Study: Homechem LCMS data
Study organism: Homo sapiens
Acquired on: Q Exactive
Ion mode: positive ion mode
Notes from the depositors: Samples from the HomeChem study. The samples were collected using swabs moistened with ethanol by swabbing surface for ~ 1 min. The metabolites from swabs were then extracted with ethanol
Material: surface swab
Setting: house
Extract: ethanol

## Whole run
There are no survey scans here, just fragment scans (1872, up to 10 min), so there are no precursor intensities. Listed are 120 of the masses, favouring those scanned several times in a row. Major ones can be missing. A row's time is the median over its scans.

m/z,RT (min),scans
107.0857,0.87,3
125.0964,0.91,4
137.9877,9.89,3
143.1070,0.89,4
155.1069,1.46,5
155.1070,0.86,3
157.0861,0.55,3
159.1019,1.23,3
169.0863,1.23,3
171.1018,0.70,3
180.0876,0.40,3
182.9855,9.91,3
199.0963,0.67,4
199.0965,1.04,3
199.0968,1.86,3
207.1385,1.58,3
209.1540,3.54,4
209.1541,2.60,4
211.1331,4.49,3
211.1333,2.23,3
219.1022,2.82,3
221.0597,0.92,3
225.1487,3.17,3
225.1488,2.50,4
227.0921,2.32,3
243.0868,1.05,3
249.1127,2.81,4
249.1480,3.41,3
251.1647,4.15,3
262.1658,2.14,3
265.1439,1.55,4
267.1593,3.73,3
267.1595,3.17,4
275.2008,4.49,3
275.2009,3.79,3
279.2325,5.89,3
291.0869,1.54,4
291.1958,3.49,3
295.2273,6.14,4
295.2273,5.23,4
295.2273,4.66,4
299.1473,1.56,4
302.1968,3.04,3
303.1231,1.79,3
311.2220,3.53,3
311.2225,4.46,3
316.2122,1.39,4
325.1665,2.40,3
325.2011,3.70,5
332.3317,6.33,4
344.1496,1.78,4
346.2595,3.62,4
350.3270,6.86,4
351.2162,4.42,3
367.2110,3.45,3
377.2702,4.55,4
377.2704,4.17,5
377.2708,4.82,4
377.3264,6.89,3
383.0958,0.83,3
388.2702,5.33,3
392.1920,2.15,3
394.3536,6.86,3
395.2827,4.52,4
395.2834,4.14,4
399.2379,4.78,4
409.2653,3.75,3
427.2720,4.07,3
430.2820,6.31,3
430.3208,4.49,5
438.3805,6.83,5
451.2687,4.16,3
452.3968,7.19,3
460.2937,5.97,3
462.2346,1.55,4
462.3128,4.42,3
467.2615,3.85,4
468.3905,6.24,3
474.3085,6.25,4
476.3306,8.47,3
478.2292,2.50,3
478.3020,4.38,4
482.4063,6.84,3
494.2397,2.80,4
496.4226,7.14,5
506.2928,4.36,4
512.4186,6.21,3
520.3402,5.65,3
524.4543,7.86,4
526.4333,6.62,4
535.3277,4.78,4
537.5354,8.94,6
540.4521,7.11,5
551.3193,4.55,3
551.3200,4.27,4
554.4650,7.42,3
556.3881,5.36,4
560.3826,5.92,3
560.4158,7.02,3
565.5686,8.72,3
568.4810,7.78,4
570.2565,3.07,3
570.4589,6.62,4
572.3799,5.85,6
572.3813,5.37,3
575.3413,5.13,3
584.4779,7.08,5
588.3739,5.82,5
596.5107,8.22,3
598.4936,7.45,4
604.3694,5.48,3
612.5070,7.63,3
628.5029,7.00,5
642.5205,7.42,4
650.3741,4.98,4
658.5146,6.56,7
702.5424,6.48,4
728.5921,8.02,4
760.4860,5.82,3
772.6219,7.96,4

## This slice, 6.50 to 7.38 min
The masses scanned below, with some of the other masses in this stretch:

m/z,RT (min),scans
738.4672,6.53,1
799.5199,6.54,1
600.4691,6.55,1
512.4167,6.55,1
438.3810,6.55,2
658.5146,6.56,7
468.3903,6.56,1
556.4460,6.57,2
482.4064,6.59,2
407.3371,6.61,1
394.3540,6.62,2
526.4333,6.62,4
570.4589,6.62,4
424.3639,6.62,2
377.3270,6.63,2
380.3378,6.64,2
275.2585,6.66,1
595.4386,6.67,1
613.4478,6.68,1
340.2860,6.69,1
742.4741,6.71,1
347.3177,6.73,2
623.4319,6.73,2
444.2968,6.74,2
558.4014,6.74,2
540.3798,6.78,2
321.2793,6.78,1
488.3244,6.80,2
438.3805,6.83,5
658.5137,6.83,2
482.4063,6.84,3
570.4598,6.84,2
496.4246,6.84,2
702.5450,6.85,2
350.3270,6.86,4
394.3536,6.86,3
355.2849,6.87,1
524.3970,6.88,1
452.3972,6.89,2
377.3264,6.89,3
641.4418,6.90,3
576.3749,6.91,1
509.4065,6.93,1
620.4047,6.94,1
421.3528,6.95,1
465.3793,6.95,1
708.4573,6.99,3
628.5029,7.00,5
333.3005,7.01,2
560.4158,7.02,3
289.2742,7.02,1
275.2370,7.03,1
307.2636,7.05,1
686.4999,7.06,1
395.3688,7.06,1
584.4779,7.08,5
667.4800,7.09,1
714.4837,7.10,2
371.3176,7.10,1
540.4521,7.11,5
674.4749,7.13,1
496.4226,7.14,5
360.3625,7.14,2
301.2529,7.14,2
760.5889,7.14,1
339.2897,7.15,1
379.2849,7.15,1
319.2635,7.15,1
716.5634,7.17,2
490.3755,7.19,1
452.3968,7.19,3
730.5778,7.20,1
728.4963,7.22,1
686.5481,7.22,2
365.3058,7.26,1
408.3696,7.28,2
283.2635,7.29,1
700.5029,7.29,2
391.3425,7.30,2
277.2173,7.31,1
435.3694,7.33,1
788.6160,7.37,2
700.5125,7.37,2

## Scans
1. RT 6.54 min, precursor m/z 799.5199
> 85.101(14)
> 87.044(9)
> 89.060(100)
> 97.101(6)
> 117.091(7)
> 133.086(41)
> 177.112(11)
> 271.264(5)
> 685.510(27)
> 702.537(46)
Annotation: Fragments with one fitting formula: 133.086 C6H13O3+, 117.091 C6H13O2+, 97.101 C7H13+, 89.060 C4H9O2+, 87.044 C4H7O2+, 85.101 C6H13+.

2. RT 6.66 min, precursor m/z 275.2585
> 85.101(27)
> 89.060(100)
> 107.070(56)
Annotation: Likely formula C16H34O3 ([M+H]+, ion C16H35O3+). Confidence 0.99.
Peaks:
  107.070: C4H11O3+
  85.101: C6H13+
Chance of each structure for C16H34O3 [M+H]+:
  2-(2-dodecoxyethoxy)ethanol, CCCCCCCCCCCCOCCOCCO (57%)
  none of these (43%)

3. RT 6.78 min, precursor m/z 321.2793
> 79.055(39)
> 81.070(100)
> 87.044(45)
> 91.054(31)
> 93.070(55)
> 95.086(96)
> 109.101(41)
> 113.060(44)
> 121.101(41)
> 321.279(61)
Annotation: Ion formula C21H37O2+; adduct and structure open. Confidence 1.00.
Peaks:
  321.279: C21H37O2+ precursor
  113.060: C6H9O2+
  109.101: C8H13+
  95.086: C7H11+
  93.070: C7H9+
  91.054: C7H7+
  87.044: C4H7O2+
  81.070: C6H9+
  79.055: C6H7+

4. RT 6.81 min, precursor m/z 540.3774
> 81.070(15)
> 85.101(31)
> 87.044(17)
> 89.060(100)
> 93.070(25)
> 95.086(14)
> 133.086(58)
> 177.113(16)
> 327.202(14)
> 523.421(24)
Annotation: Ranked ion formulas (unconfirmed): C26H54NO10+ 0.13. Fragments with one fitting formula: 133.086 C6H13O3+, 95.086 C7H11+, 93.070 C7H9+, 89.060 C4H9O2+, 87.044 C4H7O2+, 85.101 C6H13+, 81.070 C6H9+.

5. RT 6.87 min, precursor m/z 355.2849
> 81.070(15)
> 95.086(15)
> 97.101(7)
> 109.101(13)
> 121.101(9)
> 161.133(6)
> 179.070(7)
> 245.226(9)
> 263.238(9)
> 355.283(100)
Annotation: Tentative: MG 18:2 (C21H38O4, [M+H]+).
Peaks:
  355.283: C21H39O4+ precursor
  263.238: C18H31O+ (loss of C3H8O3)
  245.226: C18H29+
  161.133: C12H17+
  109.101: C8H13+
  97.101: C7H13+
  95.086: C7H11+
  81.070: C6H9+

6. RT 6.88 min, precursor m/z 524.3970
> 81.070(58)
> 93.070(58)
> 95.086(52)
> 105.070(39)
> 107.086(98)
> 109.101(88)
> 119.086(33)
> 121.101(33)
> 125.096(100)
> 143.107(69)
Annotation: Ion formula probably C30H54NO6+. This ion alone may not settle the call. Confidence 0.71.
Peaks:
  143.107: C8H15O2+
  119.086: C9H11+
  109.101: C8H13+
  107.086: C8H11+
  105.070: C8H9+
  95.086: C7H11+
  93.070: C7H9+
  81.070: C6H9+

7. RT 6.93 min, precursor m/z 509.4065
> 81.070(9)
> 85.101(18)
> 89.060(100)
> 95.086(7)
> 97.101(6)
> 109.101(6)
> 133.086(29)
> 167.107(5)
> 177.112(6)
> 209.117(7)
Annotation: Ion formula C27H57O8+; adduct and structure open. Confidence 1.00.
Peaks:
  209.117: C12H17O3+
  167.107: C10H15O2+
  109.101: C8H13+
  97.101: C7H13+
  95.086: C7H11+
  85.101: C6H13+
  81.070: C6H9+

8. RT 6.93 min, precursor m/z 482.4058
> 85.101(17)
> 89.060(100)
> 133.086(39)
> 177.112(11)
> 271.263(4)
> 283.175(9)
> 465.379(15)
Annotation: Likely formula C25H52O7 ([M+NH4]+, ion C25H56NO7+). Confidence 0.99.
Peaks:
  465.379: C25H53O7+ (loss of NH3)
  283.175: C12H27O7+
  85.101: C6H13+

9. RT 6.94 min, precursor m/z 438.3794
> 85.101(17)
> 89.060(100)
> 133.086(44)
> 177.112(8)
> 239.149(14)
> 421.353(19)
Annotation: Likely formula C23H48O6 ([M+NH4]+, ion C23H52NO6+). Confidence 0.99. Likely class: Organooxygen compounds.
Peaks:
  421.353: C23H49O6+ (loss of NH3)
  239.149: C10H23O6+
  85.101: C6H13+

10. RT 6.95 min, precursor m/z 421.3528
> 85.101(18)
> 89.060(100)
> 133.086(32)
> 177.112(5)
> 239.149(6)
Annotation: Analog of Laureth-5 (CCCCCCCCCCCCOCCOCCOCCOCCOCCO); mass difference +14.0157, +CH2. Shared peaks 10, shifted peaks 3. So [M+H]+ of C23H48O6. Reads as one more CH2 (methylated form or homolog). The scaffold is a hypothesis.
Peaks:
  239.149: C10H23O6+
  85.101: C6H13+

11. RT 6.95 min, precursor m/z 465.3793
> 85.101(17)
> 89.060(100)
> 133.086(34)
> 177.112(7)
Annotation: Likely formula C25H52O7 ([M+H]+, ion C25H53O7+). Confidence 0.98.
Peaks:
  85.101: C6H13+

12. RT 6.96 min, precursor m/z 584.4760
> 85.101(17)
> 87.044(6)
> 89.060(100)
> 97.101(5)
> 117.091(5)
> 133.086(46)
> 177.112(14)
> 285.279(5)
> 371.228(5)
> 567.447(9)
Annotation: Ion formula C30H66NO9+; adduct and structure open. Confidence 1.00.
Peaks:
  567.447: C30H63O9+ (loss of NH3)
  371.228: C16H35O9+
  285.279: C18H37O2+
  177.112: C8H17O4+
  133.086: C6H13O3+
  117.091: C6H13O2+
  97.101: C7H13+
  89.060: C4H9O2+
  87.044: C4H7O2+
  85.101: C6H13+

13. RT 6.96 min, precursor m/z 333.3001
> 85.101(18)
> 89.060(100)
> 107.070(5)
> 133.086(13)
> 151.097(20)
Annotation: Ion formula C19H41O4+; adduct and structure open. Confidence 1.00.
Peaks:
  151.097: C6H15O4+
  107.070: C4H11O3+
  85.101: C6H13+

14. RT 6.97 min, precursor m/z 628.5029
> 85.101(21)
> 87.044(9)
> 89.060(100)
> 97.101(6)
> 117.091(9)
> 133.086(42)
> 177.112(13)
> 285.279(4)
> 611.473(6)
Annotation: Ion formula C32H70NO10+; adduct and structure open. Confidence 0.92.
Peaks:
  611.473: C32H67O10+ (loss of NH3)
  285.279: C18H37O2+
  177.112: C8H17O4+
  133.086: C6H13O3+
  117.091: C6H13O2+
  97.101: C7H13+
  89.060: C4H9O2+
  87.044: C4H7O2+
  85.101: C6H13+

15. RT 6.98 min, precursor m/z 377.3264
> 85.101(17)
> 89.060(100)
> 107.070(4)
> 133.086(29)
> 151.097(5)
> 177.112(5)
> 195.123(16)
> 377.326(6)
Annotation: Ion formula C21H45O5+; adduct and structure open. Confidence 1.00. Likely class: Organooxygen compounds.
Peaks:
  377.326: C21H45O5+ precursor
  195.123: C8H19O5+
  151.097: C6H15O4+
  107.070: C4H11O3+
  85.101: C6H13+

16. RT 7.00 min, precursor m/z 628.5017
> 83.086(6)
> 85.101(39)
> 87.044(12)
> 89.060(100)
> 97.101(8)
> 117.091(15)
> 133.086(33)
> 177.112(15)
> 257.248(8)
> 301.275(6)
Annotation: Ion formula C32H70NO10+; adduct and structure open. Confidence 0.92. Likely class: Organooxygen compounds.
Peaks:
  301.275: C18H37O3+
  257.248: C16H33O2+
  177.112: C8H17O4+
  133.086: C6H13O3+
  117.091: C6H13O2+
  97.101: C7H13+
  89.060: C4H9O2+
  87.044: C4H7O2+
  85.101: C6H13+
  83.086: C6H11+

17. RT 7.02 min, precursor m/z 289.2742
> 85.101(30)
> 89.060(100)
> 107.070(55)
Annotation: Likely formula C17H36O3 ([M+H]+, ion C17H37O3+). Confidence 0.98.
Peaks:
  107.070: C4H11O3+
  85.101: C6H13+

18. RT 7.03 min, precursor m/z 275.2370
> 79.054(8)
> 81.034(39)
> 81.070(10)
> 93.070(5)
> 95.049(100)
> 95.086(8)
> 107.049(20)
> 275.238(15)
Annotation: Ion formula C19H31O+; adduct and structure open. Confidence 0.99.
Peaks:
  275.238: C19H31O+ precursor
  107.049: C7H7O+
  95.086: C7H11+
  95.049: C6H7O+
  93.070: C7H9+
  81.070: C6H9+
  81.034: C5H5O+
  79.054: C6H7+

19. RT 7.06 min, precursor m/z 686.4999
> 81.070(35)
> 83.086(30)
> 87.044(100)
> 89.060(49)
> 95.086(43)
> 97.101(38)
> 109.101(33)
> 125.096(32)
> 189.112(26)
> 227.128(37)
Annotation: Ion formula probably C41H68NO7+. Confidence 0.57.
Peaks:
  227.128: C12H19O4+
  189.112: C9H17O4+
  109.101: C8H13+
  97.101: C7H13+
  95.086: C7H11+
  87.044: C4H7O2+
  83.086: C6H11+
  81.070: C6H9+

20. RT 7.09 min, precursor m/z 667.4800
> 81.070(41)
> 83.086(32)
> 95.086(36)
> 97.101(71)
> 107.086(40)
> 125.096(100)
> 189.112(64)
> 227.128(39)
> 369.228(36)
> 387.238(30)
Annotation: Ion formula probably C38H67O9+. Confidence 0.57.
Peaks:
  387.238: C20H35O7+
  369.228: C20H33O6+
  227.128: C12H19O4+
  189.112: C9H17O4+
  107.086: C8H11+
  97.101: C7H13+
  95.086: C7H11+
  83.086: C6H11+
  81.070: C6H9+

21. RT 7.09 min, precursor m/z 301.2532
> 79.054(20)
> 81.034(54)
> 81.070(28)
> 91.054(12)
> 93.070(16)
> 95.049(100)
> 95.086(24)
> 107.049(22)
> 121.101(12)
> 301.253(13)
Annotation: Ion formula C21H33O+; adduct and structure open. Confidence 0.99.
Peaks:
  301.253: C21H33O+ precursor
  107.049: C7H7O+
  95.086: C7H11+
  95.049: C6H7O+
  93.070: C7H9+
  91.054: C7H7+
  81.070: C6H9+
  81.034: C5H5O+
  79.054: C6H7+

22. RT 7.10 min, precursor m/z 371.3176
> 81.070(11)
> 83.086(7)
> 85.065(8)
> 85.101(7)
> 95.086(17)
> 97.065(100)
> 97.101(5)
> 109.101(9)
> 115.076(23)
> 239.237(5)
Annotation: Ion formula C22H43O4+; adduct and structure open. This ion alone may not settle the call. Confidence 0.90.
Peaks:
  239.237: C16H31O+
  115.076: C6H11O2+
  109.101: C8H13+
  97.101: C7H13+
  97.065: C6H9O+
  95.086: C7H11+
  85.101: C6H13+
  85.065: C5H9O+
  83.086: C6H11+
  81.070: C6H9+

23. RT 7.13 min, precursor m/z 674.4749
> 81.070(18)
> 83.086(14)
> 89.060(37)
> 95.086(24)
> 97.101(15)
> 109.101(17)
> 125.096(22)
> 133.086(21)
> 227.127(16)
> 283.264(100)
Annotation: Ranked ion formulas (unconfirmed): C36H69NO8P+ 0.29. Fragments with one fitting formula: 133.086 C6H13O3+, 109.101 C8H13+, 97.101 C7H13+, 95.086 C7H11+, 89.060 C4H9O2+, 83.086 C6H11+, 81.070 C6H9+.

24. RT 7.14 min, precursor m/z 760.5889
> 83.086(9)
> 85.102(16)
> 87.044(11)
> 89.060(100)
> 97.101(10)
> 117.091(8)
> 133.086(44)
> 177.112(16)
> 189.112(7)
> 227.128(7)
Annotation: Ion formula probably C42H83NO8P+. This scan alone may not settle the call. Confidence 0.74.
Peaks:
  227.128: C12H19O4+
  189.112: C9H17O4+
  117.091: C6H13O2+
  97.101: C7H13+
  87.044: C4H7O2+
  85.102: C6H13+
  83.086: C6H11+
Chance of each structure for C42H79O8P [M+NH4]+:
  CCCCCCCCC=CCCCCCCCC(=O)OCC(COP(=O)(O)OCCC)OC(=O)CCCCCCCC=CCCCCCCCC (9%)
  CCCCCCCCCC=CCCCCCCCC(=O)OCC(COP(=O)(O)OC)OC(=O)CCCCCCCC=CCCCCCCCCC (6%)
  none of these (85%)

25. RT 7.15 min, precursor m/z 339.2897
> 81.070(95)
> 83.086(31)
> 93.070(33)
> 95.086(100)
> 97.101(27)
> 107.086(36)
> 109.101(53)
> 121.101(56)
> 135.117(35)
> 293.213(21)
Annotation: Ion formula C21H39O3+; adduct and structure open. Confidence 1.00.
Peaks:
  135.117: C10H15+
  109.101: C8H13+
  107.086: C8H11+
  97.101: C7H13+
  95.086: C7H11+
  93.070: C7H9+
  83.086: C6H11+
  81.070: C6H9+

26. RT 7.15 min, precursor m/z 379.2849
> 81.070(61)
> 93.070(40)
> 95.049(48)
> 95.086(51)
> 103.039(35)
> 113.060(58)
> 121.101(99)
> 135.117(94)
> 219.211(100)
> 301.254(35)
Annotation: Ion formula C23H39O4+; adduct and structure open. Confidence 0.96.
Peaks:
  301.254: C21H33O+ (loss of C2H6O3)
  219.211: C16H27+
  135.117: C10H15+
  113.060: C6H9O2+
  103.039: C4H7O3+
  95.086: C7H11+
  95.049: C6H7O+
  93.070: C7H9+
  81.070: C6H9+

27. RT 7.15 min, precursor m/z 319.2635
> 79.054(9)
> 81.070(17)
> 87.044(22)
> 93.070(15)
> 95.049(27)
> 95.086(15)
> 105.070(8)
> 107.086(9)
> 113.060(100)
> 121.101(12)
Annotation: Ion formula C21H35O2+; adduct and structure open. Confidence 1.00.
Peaks:
  113.060: C6H9O2+
  107.086: C8H11+
  105.070: C8H9+
  95.086: C7H11+
  95.049: C6H7O+
  93.070: C7H9+
  87.044: C4H7O2+
  81.070: C6H9+
  79.054: C6H7+

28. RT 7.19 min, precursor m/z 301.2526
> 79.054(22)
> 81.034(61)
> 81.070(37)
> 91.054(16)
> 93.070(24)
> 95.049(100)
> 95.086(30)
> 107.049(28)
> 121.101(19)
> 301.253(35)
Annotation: Ion formula C21H33O+; adduct and structure open. Confidence 0.99.
Peaks:
  301.253: C21H33O+ precursor
  107.049: C7H7O+
  95.086: C7H11+
  95.049: C6H7O+
  93.070: C7H9+
  91.054: C7H7+
  81.070: C6H9+
  81.034: C5H5O+
  79.054: C6H7+

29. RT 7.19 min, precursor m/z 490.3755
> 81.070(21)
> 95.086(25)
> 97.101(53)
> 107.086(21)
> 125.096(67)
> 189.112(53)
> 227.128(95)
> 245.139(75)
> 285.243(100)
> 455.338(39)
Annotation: Ion formula probably C26H52NO7+.
Peaks:
  455.338: C26H47O6+ (loss of H2O + NH3)
  285.243: C17H33O3+
  245.139: C12H21O5+
  227.128: C12H19O4+
  189.112: C9H17O4+
  107.086: C8H11+
  97.101: C7H13+
  95.086: C7H11+
  81.070: C6H9+

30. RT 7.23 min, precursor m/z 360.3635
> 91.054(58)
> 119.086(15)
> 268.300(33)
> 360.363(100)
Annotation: Ion formula C25H46N+; adduct and structure open. Confidence 1.00.
Peaks:
  360.363: C25H46N+ precursor
  268.300: C18H38N+ (loss of C7H8)
  119.086: C9H11+
  91.054: C7H7+

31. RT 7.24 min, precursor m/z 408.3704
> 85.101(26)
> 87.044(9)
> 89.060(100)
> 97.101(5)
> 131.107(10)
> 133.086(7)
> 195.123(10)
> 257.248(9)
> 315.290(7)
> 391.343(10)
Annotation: Likely formula C22H46O5 ([M+NH4]+, ion C22H50NO5+). Confidence 0.99.
Peaks:
  391.343: C22H47O5+ (loss of NH3)
  315.290: C19H39O3+
  195.123: C8H19O5+
  131.107: C7H15O2+
  97.101: C7H13+
  87.044: C4H7O2+
  85.101: C6H13+
Chance of each structure for C22H46O5 [M+NH4]+:
  CCCCCCCCCCCCOCCOCCOCC(C)OCC(C)O (in silico) (5%)
  2-[2-[2-(2-tetradecoxyethoxy)ethoxy]ethoxy]ethanol, CCCCCCCCCCCCCCOCCOCCOCCOCCO (5%)
  none of these (90%)

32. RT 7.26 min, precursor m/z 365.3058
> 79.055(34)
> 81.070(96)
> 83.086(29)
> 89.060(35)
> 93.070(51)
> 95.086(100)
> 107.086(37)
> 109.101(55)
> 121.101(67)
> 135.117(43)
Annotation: Ion formula C23H41O3+; adduct and structure open. Confidence 1.00.
Peaks:
  135.117: C10H15+
  109.101: C8H13+
  107.086: C8H11+
  95.086: C7H11+
  93.070: C7H9+
  83.086: C6H11+
  81.070: C6H9+
  79.055: C6H7+

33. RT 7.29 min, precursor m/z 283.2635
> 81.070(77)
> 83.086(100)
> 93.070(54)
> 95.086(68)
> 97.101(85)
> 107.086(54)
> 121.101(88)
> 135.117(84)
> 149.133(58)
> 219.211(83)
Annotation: Ion formula C18H35O2+; adduct and structure open. Confidence 1.00.
Peaks:
  219.211: C16H27+
  149.133: C11H17+
  135.117: C10H15+
  107.086: C8H11+
  97.101: C7H13+
  95.086: C7H11+
  93.070: C7H9+
  83.086: C6H11+
  81.070: C6H9+

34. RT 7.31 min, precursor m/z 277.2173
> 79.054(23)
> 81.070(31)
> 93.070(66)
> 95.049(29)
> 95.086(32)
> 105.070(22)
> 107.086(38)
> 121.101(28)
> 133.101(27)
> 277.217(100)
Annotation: Ion formula C18H29O2+; adduct and structure open. Confidence 1.00.
Peaks:
  277.217: C18H29O2+ precursor
  133.101: C10H13+
  107.086: C8H11+
  105.070: C8H9+
  95.086: C7H11+
  95.049: C6H7O+
  93.070: C7H9+
  81.070: C6H9+
  79.054: C6H7+

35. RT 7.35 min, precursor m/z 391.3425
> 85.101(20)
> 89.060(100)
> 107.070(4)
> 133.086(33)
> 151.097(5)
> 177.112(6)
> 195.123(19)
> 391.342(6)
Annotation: Elutes with scan 31, and together they fit one molecule, C22H46O5, as [M+NH4]+ there and [M+H]+ here. So this ion is probably C22H47O5+.
Peaks:
  391.342: C22H47O5+ precursor
  195.123: C8H19O5+
  151.097: C6H15O4+
  107.070: C4H11O3+
  85.101: C6H13+

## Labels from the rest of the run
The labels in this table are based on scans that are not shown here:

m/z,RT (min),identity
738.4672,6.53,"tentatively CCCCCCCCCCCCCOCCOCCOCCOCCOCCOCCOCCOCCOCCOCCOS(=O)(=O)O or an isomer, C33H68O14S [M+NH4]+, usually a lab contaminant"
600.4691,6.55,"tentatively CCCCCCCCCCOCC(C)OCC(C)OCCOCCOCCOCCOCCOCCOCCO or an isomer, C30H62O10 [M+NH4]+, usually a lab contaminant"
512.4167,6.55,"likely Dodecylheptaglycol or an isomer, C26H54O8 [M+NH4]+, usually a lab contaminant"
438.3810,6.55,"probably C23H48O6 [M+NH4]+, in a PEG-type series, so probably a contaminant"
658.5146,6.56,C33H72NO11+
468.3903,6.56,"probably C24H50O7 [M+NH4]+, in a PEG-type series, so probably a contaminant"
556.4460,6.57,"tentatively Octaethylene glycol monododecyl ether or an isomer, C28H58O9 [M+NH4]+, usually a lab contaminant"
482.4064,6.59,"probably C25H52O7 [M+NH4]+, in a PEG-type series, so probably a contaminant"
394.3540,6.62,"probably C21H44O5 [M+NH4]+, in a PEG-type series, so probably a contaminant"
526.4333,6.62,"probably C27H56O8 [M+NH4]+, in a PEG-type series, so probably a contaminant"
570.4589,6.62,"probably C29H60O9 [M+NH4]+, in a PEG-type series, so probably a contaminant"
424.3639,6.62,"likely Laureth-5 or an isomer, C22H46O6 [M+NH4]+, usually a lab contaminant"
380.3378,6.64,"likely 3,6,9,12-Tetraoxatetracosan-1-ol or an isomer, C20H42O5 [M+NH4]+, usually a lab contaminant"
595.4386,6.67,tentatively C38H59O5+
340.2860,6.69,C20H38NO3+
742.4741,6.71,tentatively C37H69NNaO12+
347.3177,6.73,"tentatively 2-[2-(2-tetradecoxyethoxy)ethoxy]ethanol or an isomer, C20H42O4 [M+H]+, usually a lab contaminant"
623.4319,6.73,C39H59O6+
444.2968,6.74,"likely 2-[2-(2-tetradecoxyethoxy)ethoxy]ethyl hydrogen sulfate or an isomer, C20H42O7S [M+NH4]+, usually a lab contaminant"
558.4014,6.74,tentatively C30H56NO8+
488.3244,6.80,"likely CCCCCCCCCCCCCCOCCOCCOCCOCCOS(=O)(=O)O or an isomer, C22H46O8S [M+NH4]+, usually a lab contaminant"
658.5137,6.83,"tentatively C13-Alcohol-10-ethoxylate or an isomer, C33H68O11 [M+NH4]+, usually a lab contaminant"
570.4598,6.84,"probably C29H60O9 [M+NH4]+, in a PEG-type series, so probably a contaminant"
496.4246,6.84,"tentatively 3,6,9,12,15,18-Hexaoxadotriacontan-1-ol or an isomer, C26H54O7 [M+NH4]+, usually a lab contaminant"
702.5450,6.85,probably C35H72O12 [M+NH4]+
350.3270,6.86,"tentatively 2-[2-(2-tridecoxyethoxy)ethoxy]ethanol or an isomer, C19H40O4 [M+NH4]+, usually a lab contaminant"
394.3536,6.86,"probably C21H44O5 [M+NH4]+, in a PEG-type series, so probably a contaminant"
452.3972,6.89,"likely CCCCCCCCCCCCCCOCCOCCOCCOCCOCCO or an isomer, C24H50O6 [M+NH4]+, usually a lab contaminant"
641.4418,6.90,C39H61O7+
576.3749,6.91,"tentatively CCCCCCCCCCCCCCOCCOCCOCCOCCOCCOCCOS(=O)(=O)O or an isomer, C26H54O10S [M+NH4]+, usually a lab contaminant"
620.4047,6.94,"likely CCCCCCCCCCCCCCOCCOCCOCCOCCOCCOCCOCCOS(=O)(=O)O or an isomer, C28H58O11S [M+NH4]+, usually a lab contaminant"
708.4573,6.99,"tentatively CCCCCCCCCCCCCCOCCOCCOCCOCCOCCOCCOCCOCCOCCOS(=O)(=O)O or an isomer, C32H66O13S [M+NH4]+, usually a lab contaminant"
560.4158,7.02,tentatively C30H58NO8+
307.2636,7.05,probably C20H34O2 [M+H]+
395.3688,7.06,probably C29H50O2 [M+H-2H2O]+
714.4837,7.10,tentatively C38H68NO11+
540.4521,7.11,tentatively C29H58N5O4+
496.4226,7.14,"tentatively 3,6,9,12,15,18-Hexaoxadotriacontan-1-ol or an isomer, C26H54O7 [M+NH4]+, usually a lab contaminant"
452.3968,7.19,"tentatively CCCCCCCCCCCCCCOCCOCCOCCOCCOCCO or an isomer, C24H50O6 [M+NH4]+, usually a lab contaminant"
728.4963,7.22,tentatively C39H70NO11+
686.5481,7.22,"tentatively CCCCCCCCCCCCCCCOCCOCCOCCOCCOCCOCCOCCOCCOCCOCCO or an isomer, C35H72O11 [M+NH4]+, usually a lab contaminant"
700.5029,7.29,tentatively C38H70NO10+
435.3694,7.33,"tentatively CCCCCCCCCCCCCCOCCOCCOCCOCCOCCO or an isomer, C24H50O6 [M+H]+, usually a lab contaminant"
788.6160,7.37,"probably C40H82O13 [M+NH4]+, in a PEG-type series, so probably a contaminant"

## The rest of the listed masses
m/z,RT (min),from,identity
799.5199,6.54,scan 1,unknown
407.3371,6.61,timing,"probably [M+H]+ of the molecule that gives 424.3639 (likely Laureth-5 or an isomer), usually a lab contaminant"
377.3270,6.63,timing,"probably [M+H]+ of the molecule that gives 394.3540 (C21H44O5), in a PEG-type series, so probably a contaminant"
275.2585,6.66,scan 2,"probably C16H34O3 [M+H]+, in a PEG-type series, so probably a contaminant"
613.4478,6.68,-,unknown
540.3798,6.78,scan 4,unknown
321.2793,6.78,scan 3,C21H37O2+
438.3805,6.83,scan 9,"probably C23H48O6 [M+NH4]+, in a PEG-type series, so probably a contaminant"
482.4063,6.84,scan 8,"probably C25H52O7 [M+NH4]+, in a PEG-type series, so probably a contaminant"
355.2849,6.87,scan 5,"tentatively MG 18:2 or an isomer, C21H38O4 [M+H]+"
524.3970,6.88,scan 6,tentatively C30H54NO6+
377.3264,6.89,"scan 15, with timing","probably [M+H]+ of the molecule that gives 394.3536 (C21H44O5), in a PEG-type series, so probably a contaminant"
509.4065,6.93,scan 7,"C27H57O8+, in a PEG-type series, so probably a contaminant"
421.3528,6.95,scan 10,"probably C23H48O6 [M+H]+, in a PEG-type series, so probably a contaminant"
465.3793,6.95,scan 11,"probably C25H52O7 [M+H]+, in a PEG-type series, so probably a contaminant"
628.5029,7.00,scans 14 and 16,"C32H70NO10+, in a PEG-type series, so probably a contaminant"
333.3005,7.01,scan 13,"C19H41O4+, in a PEG-type series, so probably a contaminant"
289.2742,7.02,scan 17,"probably C17H36O3 [M+H]+, in a PEG-type series, so probably a contaminant"
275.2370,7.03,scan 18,C19H31O+
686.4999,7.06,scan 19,tentatively C41H68NO7+
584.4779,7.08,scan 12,"C30H66NO9+, in a PEG-type series, so probably a contaminant"
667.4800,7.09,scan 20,tentatively C38H67O9+
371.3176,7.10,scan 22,probably C22H43O4+
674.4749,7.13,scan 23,unknown
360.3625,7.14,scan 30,C25H46N+
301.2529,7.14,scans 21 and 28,C21H33O+
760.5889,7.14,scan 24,tentatively C42H83NO8P+
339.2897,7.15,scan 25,C21H39O3+
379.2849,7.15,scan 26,C23H39O4+
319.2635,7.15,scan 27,C21H35O2+
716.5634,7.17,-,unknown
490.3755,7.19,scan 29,tentatively C26H52NO7+
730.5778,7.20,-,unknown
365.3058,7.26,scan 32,C23H41O3+
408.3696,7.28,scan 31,"probably C22H46O5 [M+NH4]+, in a PEG-type series, so probably a contaminant"
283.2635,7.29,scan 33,C18H35O2+
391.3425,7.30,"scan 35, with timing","probably [M+H]+ of the molecule that gives 408.3696 (C22H46O5), in a PEG-type series, so probably a contaminant"
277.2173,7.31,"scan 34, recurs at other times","C18H29O2+ (perhaps background, or a peak's tail)"
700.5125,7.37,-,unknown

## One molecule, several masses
- At 6.62 min, 2 masses probably come from one molecule, C21H44O5, in a PEG-type series, so probably a contaminant: 394.3540 [M+NH4]+ and 377.3270 [M+H]+.
- At 6.62 min, 2 masses probably come from one molecule, likely Laureth-5 or an isomer (C22H46O6), usually a lab contaminant: 424.3639 [M+NH4]+ and 407.3371 [M+H]+.
- At 6.86 min, 2 masses probably come from one molecule, C21H44O5, in a PEG-type series, so probably a contaminant: 394.3536 [M+NH4]+ and 377.3264 [M+H]+.
- At 7.28 min, 2 masses probably come from one molecule, C22H46O5, in a PEG-type series, so probably a contaminant: 408.3696 [M+NH4]+ and 391.3425 [M+H]+.